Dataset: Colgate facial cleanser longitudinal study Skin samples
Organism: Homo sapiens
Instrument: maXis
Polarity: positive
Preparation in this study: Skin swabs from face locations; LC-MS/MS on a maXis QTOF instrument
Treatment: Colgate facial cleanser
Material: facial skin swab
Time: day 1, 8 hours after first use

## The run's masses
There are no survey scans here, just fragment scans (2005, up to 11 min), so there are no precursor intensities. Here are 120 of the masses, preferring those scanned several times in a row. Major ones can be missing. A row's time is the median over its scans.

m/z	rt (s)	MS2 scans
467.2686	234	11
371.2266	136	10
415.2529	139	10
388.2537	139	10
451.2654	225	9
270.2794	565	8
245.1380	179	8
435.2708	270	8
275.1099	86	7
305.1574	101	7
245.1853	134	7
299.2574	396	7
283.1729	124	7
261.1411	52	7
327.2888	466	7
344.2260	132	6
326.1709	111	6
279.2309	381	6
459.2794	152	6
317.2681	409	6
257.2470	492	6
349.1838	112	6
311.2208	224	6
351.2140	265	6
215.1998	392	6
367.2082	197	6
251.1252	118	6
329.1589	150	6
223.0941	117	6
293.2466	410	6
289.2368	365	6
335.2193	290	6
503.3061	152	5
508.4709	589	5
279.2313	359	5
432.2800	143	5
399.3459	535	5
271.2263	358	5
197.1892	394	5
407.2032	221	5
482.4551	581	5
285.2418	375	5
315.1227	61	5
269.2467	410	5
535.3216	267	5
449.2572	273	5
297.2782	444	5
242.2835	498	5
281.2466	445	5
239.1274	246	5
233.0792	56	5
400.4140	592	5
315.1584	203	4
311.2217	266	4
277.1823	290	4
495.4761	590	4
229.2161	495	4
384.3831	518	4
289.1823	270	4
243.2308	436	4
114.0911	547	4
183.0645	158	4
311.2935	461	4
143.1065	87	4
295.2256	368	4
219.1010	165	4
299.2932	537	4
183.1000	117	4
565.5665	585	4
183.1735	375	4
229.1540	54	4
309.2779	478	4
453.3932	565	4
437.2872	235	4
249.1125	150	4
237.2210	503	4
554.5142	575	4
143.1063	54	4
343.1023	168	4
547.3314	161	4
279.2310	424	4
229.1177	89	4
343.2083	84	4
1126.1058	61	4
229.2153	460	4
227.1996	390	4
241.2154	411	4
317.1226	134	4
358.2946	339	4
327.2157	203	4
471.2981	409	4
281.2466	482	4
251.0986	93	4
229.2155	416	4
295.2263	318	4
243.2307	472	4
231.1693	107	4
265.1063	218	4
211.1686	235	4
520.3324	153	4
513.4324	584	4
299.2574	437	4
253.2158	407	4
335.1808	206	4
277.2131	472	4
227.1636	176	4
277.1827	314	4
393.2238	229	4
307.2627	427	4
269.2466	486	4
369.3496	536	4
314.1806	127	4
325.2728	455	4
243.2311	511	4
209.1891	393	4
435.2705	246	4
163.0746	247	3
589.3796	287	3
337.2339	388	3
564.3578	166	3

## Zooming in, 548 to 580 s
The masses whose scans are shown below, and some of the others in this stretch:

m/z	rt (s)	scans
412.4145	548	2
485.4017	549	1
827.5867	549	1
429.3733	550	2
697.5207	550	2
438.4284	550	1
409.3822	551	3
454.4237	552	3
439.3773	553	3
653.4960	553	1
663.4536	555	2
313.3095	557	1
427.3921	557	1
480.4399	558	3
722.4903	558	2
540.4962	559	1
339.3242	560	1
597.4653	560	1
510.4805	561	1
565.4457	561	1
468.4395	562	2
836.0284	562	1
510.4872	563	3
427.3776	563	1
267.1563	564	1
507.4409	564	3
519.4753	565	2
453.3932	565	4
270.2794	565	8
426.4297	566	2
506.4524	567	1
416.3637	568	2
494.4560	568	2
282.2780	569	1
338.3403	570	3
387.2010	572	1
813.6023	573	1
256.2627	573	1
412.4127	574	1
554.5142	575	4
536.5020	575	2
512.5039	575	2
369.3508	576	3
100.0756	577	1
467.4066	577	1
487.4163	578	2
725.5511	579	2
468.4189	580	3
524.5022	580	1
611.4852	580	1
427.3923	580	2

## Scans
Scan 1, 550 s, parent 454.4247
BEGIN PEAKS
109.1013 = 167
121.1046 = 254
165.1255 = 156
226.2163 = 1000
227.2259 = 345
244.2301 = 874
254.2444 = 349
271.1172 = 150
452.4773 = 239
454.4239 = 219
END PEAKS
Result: Composition C28H56NO3+; not identified further. Much of the strong signal is not assigned to this ion.

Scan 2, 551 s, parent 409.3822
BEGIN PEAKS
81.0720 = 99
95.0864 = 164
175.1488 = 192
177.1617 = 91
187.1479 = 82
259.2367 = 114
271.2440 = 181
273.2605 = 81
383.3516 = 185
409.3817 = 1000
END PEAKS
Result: Tentative composition C30H49+.

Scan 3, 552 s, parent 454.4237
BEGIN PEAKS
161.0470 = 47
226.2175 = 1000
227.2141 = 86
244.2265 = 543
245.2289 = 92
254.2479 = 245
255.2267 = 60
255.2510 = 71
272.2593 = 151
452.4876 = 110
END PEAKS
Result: C28H56NO3+; most likely C28H55NO3 as [M+H]+. No structure assigned. (p = 0.96). Class: Fatty Acyls.
Assigned peaks:
272.2593 C16H34NO2+
254.2479 C16H32NO+
244.2265 C14H30NO2+
226.2175 C14H28NO+
Possible structures for C28H55NO3 [M+H]+ (probability):
CCCCCCCCCCCCCC(=O)OCCNC(=O)CCCCCCCCCCC (in silico) 0.16
N-dodecanoyl-N-(2-hydroxyethyl)tetradecanamide, CCCCCCCCCCCCCC(=O)N(CCO)C(=O)CCCCCCCCCCC 0.04
none of these 0.80

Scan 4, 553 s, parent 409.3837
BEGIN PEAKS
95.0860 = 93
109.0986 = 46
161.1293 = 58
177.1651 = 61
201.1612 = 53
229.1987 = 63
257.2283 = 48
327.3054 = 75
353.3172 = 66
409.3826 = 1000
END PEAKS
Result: Composition C30H49+; not identified further. This scan alone may not settle the call.

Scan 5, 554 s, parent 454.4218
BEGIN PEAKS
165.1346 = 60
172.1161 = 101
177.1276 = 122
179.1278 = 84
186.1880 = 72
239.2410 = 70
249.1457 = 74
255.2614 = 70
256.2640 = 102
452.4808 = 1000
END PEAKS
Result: Tentative composition C28H56NO3+. This scan alone may not settle the call. Much of the strong signal is not assigned to this ion.

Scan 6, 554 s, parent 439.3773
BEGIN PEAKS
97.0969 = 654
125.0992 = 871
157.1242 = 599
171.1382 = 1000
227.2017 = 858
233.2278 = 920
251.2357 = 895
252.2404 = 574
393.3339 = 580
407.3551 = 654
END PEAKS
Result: Tentative composition C27H51O4+.

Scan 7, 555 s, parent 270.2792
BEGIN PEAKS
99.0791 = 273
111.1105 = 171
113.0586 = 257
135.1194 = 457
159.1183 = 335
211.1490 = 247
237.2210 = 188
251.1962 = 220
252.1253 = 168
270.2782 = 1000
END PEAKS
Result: Tentative composition C17H36NO+. This scan alone may not settle the call. Much of the strong signal is not assigned to this ion.

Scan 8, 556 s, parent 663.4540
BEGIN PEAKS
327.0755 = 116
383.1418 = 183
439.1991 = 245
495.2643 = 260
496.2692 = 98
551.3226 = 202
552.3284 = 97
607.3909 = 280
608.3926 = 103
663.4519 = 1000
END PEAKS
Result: C42H63O4P, [M+H]+: Tris(2,4-di-tert-butylphenyl)phosphate or an isomer (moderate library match). CC(C)(C)c1ccc(OP(=O)(Oc2ccc(C(C)(C)C)cc2C(C)(C)C)Oc2ccc(C(C)(C)C)cc2C(C)(C)C)c(C(C)(C)C)c1.
Assigned peaks:
663.4519 precursor
607.3909 C38H56O4P+
495.2643 C30H40O4P+
439.1991 C26H32O4P+
383.1418 C22H24O4P+
327.0755 C18H16O4P+

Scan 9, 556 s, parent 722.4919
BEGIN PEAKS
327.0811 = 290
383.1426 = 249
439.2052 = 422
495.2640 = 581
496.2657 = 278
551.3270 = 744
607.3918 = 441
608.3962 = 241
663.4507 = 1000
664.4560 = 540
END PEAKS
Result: Tentative composition C44H69NO5P+. (p = 0.58).
Assigned peaks:
663.4507 C42H64O4P+
607.3918 C38H56O4P+
551.3270 C34H48O4P+
495.2640 C30H40O4P+
439.2052 C26H32O4P+

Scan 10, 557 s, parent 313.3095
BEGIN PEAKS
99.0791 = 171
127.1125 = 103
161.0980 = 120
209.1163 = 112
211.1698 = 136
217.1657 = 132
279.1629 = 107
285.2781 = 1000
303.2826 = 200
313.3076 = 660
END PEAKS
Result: C20H41O2+; most likely C20H40O2 as [M+H]+. No structure assigned. (p = 0.89).
Assigned peaks:
313.3076 precursor
285.2781 C18H37O2+
127.1125 C8H15O+
99.0791 C6H11O+
Possible structures for C20H40O2 [M+H]+ (probability):
ethyl stearate, CCCCCCCCCCCCCCCCCC(=O)OCC 0.46
Octyl laurate, CCCCCCCCCCCC(=O)OCCCCCCCC 0.03
none of these 0.51

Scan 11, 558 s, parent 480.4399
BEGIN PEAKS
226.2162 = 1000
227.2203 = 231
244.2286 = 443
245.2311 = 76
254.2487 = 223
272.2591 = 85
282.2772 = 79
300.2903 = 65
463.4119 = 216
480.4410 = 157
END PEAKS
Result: C30H58NO3+; most likely C30H57NO3 as [M+H]+. No structure assigned. (p = 0.72).
Assigned peaks:
480.4410 precursor
463.4119 C30H55O3+
300.2903 C18H38NO2+
282.2772 C18H36NO+
272.2591 C16H34NO2+
254.2487 C16H32NO+
226.2162 C14H28NO+

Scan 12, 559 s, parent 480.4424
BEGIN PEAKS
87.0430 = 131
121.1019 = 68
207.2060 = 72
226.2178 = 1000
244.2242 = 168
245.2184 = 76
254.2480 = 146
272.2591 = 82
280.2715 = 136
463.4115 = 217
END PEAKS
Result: Tentative composition C30H58NO3+.

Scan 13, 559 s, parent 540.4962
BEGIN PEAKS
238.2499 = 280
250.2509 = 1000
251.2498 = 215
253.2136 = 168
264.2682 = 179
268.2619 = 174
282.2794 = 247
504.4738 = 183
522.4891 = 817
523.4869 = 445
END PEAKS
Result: Composition C33H66NO4+; not identified further. (p = 1.00).
Assigned peaks:
522.4891 C33H64NO3+
504.4738 C33H62NO2+
282.2794 C18H36NO+
268.2619 C17H34NO+
264.2682 C18H34N+
253.2136 C16H29O2+
250.2509 C17H32N+

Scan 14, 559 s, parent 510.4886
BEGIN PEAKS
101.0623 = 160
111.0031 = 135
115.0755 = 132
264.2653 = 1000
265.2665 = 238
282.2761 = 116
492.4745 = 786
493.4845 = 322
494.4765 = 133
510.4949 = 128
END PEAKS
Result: Lipid: Cer 18:1;O2/14:0 (C32H63NO3, [M+H]+).
Assigned peaks:
492.4745 C32H62NO2+
282.2761 C18H36NO+
115.0755 C6H11O2+

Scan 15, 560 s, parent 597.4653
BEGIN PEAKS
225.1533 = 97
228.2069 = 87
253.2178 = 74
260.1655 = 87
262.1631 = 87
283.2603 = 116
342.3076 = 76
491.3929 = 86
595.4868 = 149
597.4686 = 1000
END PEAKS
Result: No confident formula. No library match.

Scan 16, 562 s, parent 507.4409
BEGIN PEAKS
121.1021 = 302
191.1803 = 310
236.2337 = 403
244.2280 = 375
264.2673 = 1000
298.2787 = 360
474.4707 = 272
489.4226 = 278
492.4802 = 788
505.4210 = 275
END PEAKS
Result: Low-mass fragments fit 121.1021 C9H13+. No confident formula. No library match.

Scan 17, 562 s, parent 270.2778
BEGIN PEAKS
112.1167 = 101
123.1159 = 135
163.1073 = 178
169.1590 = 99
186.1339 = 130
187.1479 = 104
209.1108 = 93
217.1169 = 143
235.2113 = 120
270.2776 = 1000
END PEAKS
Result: Tentative composition C17H36NO+. This scan alone may not settle the call.

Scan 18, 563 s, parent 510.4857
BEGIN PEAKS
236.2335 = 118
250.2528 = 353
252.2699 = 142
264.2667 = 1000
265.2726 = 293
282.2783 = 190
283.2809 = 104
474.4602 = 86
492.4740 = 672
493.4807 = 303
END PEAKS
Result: [M+H]+ of Cer 32:1;O2, C32H63NO3 (rule-based lipid annotation).
Assigned peaks:
492.4740 C32H62NO2+
282.2783 C18H36NO+
264.2667 C18H34N+
250.2528 C17H32N+

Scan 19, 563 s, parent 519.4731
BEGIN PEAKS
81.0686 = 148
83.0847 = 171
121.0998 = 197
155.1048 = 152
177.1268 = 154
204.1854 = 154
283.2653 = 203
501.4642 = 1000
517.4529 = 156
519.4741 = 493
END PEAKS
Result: Precursor loses H2O to 501.4642. Ranked ion formulas (unconfirmed): C34H63O3+, score 0.78; C29H63N2O5+, score 0.17. If right, neutral C34H62O3, [M+H]+. Assuming C34H63O3+: fragment formulas: 501.4642 C34H61O2+, 177.1268 C12H17O+, 121.0998 C9H13+, 83.0847 C6H11+, 81.0686 C6H9+. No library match.

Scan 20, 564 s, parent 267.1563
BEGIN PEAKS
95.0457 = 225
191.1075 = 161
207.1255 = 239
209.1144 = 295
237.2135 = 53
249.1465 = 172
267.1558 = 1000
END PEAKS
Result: Tentative composition C13H24NaO4+. (p = 0.51).
Assigned peaks:
267.1558 precursor
249.1465 C13H22NaO3+
209.1144 C10H18NaO3+
95.0457 C4H8NaO+

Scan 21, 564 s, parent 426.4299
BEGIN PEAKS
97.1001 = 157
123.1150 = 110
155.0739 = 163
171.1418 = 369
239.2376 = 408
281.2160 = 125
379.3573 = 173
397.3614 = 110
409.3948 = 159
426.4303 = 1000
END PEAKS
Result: Tentative composition C27H56NO2+. This scan alone may not settle the call.

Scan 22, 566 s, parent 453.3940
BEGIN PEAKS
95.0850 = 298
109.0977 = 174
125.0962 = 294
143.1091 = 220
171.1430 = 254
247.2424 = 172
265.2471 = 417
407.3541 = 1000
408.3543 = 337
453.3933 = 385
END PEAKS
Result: Tentative composition C28H53O4+. (p = 0.76).
Assigned peaks:
453.3933 precursor
407.3541 C26H47O3+
247.2424 C18H31+
125.0962 C8H13O+
95.0850 C7H11+
Possible structures for C28H52O4 [M+H]+ (probability):
CCCCCCCCC=CCCCCCCCC(=O)OCCCCCCCC(=O)OCC (in silico) 0.05
dimethyl hexacos-13-enedioate, COC(=O)CCCCCCCCCCCC=CCCCCCCCCCCCC(=O)OC 0.05
none of these 0.90

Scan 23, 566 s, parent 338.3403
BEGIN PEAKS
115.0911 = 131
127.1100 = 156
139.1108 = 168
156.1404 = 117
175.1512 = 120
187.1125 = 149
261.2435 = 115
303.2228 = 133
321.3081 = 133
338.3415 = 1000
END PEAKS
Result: Tentative composition C22H44NO+.

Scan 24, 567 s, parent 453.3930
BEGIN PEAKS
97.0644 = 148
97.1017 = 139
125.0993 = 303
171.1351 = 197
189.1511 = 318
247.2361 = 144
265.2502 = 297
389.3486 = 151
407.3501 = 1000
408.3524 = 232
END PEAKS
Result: Tentative composition C28H53O4+.

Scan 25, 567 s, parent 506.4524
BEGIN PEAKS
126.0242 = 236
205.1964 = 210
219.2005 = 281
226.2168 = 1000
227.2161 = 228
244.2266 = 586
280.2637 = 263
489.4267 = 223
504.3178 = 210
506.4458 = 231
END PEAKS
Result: Tentative composition C32H60NO3+. This scan alone may not settle the call.

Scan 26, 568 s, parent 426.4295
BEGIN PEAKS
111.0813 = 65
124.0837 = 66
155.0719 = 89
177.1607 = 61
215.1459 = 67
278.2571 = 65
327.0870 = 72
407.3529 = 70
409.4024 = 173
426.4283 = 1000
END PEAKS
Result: Tentative composition C27H56NO2+.

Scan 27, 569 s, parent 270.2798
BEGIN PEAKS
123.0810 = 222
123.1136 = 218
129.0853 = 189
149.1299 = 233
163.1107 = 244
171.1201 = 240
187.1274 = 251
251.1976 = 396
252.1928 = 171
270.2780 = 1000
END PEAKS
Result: Tentative composition C17H36NO+. This scan alone may not settle the call. Much of the strong signal is not assigned to this ion.

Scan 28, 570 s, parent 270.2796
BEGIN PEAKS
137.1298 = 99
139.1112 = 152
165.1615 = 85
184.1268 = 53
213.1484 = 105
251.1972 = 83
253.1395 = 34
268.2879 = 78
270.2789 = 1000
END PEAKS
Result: Tentative composition C17H36NO+. This scan alone may not settle the call.

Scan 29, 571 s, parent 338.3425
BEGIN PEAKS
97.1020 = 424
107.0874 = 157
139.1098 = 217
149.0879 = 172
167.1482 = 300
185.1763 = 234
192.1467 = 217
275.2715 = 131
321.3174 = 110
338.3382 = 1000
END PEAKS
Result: C22H44NO+; most likely C22H43NO as [M+H]+. No structure assigned.

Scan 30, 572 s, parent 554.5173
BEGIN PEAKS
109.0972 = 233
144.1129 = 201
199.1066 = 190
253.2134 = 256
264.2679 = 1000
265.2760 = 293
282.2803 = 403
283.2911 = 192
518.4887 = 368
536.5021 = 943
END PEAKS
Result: A weak lead: Cer 34:1;O3, C34H67NO4, [M+H]+. (p = 0.58).
Assigned peaks:
536.5021 C34H66NO3+
518.4887 C34H64NO2+
282.2803 C18H36NO+
264.2679 C18H34N+
253.2134 C16H29O2+

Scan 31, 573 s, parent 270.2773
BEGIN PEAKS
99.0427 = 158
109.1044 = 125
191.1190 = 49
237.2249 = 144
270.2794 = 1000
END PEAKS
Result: Composition C17H36NO+; not identified further. This scan alone may not settle the call.

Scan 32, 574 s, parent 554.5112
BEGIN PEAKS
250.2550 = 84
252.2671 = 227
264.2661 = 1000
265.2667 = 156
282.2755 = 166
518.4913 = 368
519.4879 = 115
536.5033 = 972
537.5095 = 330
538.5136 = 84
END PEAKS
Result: C34H68NO4+; most likely C34H67NO4 as [M+H]+. No structure assigned. (p = 0.97).
Assigned peaks:
536.5033 C34H66NO3+
518.4913 C34H64NO2+
264.2661 C18H34N+
252.2671 C17H34N+

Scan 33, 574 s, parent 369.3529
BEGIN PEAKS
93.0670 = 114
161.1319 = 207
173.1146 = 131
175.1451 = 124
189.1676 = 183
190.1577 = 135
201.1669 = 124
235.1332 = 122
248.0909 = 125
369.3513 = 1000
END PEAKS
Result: Composition C27H45+; not identified further. This scan alone may not settle the call.

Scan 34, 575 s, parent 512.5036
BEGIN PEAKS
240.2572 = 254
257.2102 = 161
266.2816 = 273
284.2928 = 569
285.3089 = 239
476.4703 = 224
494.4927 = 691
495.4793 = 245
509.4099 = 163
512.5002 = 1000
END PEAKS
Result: Composition C32H66NO3+; not identified further. (p = 0.95).
Assigned peaks:
495.4793 C32H63O3+
494.4927 C32H64NO2+
284.2928 C18H38NO+
266.2816 C18H36N+
257.2102 C15H29O3+

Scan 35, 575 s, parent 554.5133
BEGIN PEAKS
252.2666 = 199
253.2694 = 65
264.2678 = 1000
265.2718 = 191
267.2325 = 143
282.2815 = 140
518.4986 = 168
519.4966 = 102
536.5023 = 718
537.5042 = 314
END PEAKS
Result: C34H68NO4+; most likely C34H67NO4 as [M+H]+. No structure assigned. (p = 0.98).
Assigned peaks:
536.5023 C34H66NO3+
267.2325 C17H31O2+
264.2678 C18H34N+
252.2666 C17H34N+

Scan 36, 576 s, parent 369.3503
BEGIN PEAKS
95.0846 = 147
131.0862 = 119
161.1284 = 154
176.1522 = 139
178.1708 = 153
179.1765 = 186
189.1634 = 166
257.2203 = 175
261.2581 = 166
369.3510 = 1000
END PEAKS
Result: Composition C27H45+; not identified further. This scan alone may not settle the call.

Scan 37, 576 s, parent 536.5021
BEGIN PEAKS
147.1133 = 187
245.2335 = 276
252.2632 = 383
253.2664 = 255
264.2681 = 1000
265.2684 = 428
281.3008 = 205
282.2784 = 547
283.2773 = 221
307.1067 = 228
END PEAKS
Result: Appears at about the same time as scan 30, and together they fit one molecule, C34H67NO4, as [M+H]+ there and [M+H-H2O]+ here. From this scan alone: ceramide; Cer 18:1;O2/16:1; C34H65NO3; [M+H]+.
Assigned peaks:
282.2784 C18H36NO+
264.2681 C18H34N+

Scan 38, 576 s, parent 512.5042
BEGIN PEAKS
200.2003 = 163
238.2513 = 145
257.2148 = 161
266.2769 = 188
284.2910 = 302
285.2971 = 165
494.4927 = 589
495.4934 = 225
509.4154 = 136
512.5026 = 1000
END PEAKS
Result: C32H66NO3+; most likely C32H65NO3 as [M+H]+. No structure assigned.

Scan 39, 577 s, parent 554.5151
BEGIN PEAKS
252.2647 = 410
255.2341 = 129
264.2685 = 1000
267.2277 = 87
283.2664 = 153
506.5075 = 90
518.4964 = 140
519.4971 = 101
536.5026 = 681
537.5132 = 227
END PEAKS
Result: C34H68NO4+; most likely C34H67NO4 as [M+H]+. No structure assigned. (p = 0.94). Class: Sphingolipids.
Assigned peaks:
536.5026 C34H66NO3+
264.2685 C18H34N+

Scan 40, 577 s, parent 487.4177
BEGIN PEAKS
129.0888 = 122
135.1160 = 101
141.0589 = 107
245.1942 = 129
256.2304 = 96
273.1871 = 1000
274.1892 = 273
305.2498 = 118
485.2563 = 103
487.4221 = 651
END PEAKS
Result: Low-mass fragments fit 135.1160 C10H15+. Ranked ion formulas (unconfirmed): C29H59O3S+, score 0.39. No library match.

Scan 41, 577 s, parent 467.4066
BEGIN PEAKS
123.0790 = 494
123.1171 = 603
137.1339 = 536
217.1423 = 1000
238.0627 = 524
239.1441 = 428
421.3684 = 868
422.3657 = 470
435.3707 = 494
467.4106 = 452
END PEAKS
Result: Low-mass fragments fit 123.1171 C9H15+. Ranked ion formulas (unconfirmed): C29H55O4+, score 0.34. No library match.

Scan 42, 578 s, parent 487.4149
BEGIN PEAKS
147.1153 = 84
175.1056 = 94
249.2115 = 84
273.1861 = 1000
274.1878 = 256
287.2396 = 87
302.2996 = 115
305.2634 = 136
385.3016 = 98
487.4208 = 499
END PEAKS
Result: Tentative composition C30H56NaO3+. This ion alone may not settle the call. Much of the strong signal is not assigned to this ion.

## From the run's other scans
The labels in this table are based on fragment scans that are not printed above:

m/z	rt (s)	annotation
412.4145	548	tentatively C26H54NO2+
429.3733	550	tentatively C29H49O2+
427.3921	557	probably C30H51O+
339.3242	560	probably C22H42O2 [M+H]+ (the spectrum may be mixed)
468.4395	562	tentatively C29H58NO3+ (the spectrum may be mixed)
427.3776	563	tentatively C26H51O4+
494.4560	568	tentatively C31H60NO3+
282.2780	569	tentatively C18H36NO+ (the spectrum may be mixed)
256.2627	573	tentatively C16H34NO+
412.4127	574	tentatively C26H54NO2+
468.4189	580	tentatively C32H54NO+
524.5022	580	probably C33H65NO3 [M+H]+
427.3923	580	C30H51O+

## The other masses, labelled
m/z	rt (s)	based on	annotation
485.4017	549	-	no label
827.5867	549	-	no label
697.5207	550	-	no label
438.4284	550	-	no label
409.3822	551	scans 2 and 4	tentatively C30H49+
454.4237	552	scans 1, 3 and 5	probably C28H55NO3 [M+H]+
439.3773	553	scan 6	tentatively C27H51O4+
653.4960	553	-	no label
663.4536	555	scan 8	tentatively Tris(2,4-di-tert-butylphenyl)phosphate or an isomer, C42H63O4P [M+H]+, usually a lab contaminant
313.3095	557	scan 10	probably C20H40O2 [M+H]+
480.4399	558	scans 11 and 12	probably C30H57NO3 [M+H]+
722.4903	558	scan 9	tentatively C44H69NO5P+
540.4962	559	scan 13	C33H66NO4+
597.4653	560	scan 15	no label
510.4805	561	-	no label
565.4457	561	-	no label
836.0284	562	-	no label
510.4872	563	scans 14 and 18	Cer 18:1;O2/14:0, C32H63NO3 [M+H]+
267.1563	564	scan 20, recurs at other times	tentatively C13H24NaO4+ (perhaps background, or a peak's tail)
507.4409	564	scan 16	no label
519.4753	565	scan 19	no label
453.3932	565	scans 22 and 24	tentatively C28H53O4+
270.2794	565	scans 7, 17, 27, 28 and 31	tentatively C17H36NO+ (the spectrum may be mixed)
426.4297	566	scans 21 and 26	tentatively C27H56NO2+
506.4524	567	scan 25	tentatively C32H60NO3+
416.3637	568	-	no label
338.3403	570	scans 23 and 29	probably C22H43NO [M+H]+
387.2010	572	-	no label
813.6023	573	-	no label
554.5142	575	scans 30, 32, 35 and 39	tentatively Cer 34:1;O3, C34H67NO4 [M+H]+
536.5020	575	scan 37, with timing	Cer 18:1;O2/16:1, C34H65NO3 [M+H]+, though it may just be [M+H-H2O]+ of the molecule that gives 554.5142 (tentatively Cer 34:1;O3)
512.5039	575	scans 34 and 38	probably C32H65NO3 [M+H]+
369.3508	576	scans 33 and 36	probably C27H45+
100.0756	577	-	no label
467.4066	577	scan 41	no label
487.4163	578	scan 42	tentatively C30H56NaO3+ (the spectrum may be mixed)
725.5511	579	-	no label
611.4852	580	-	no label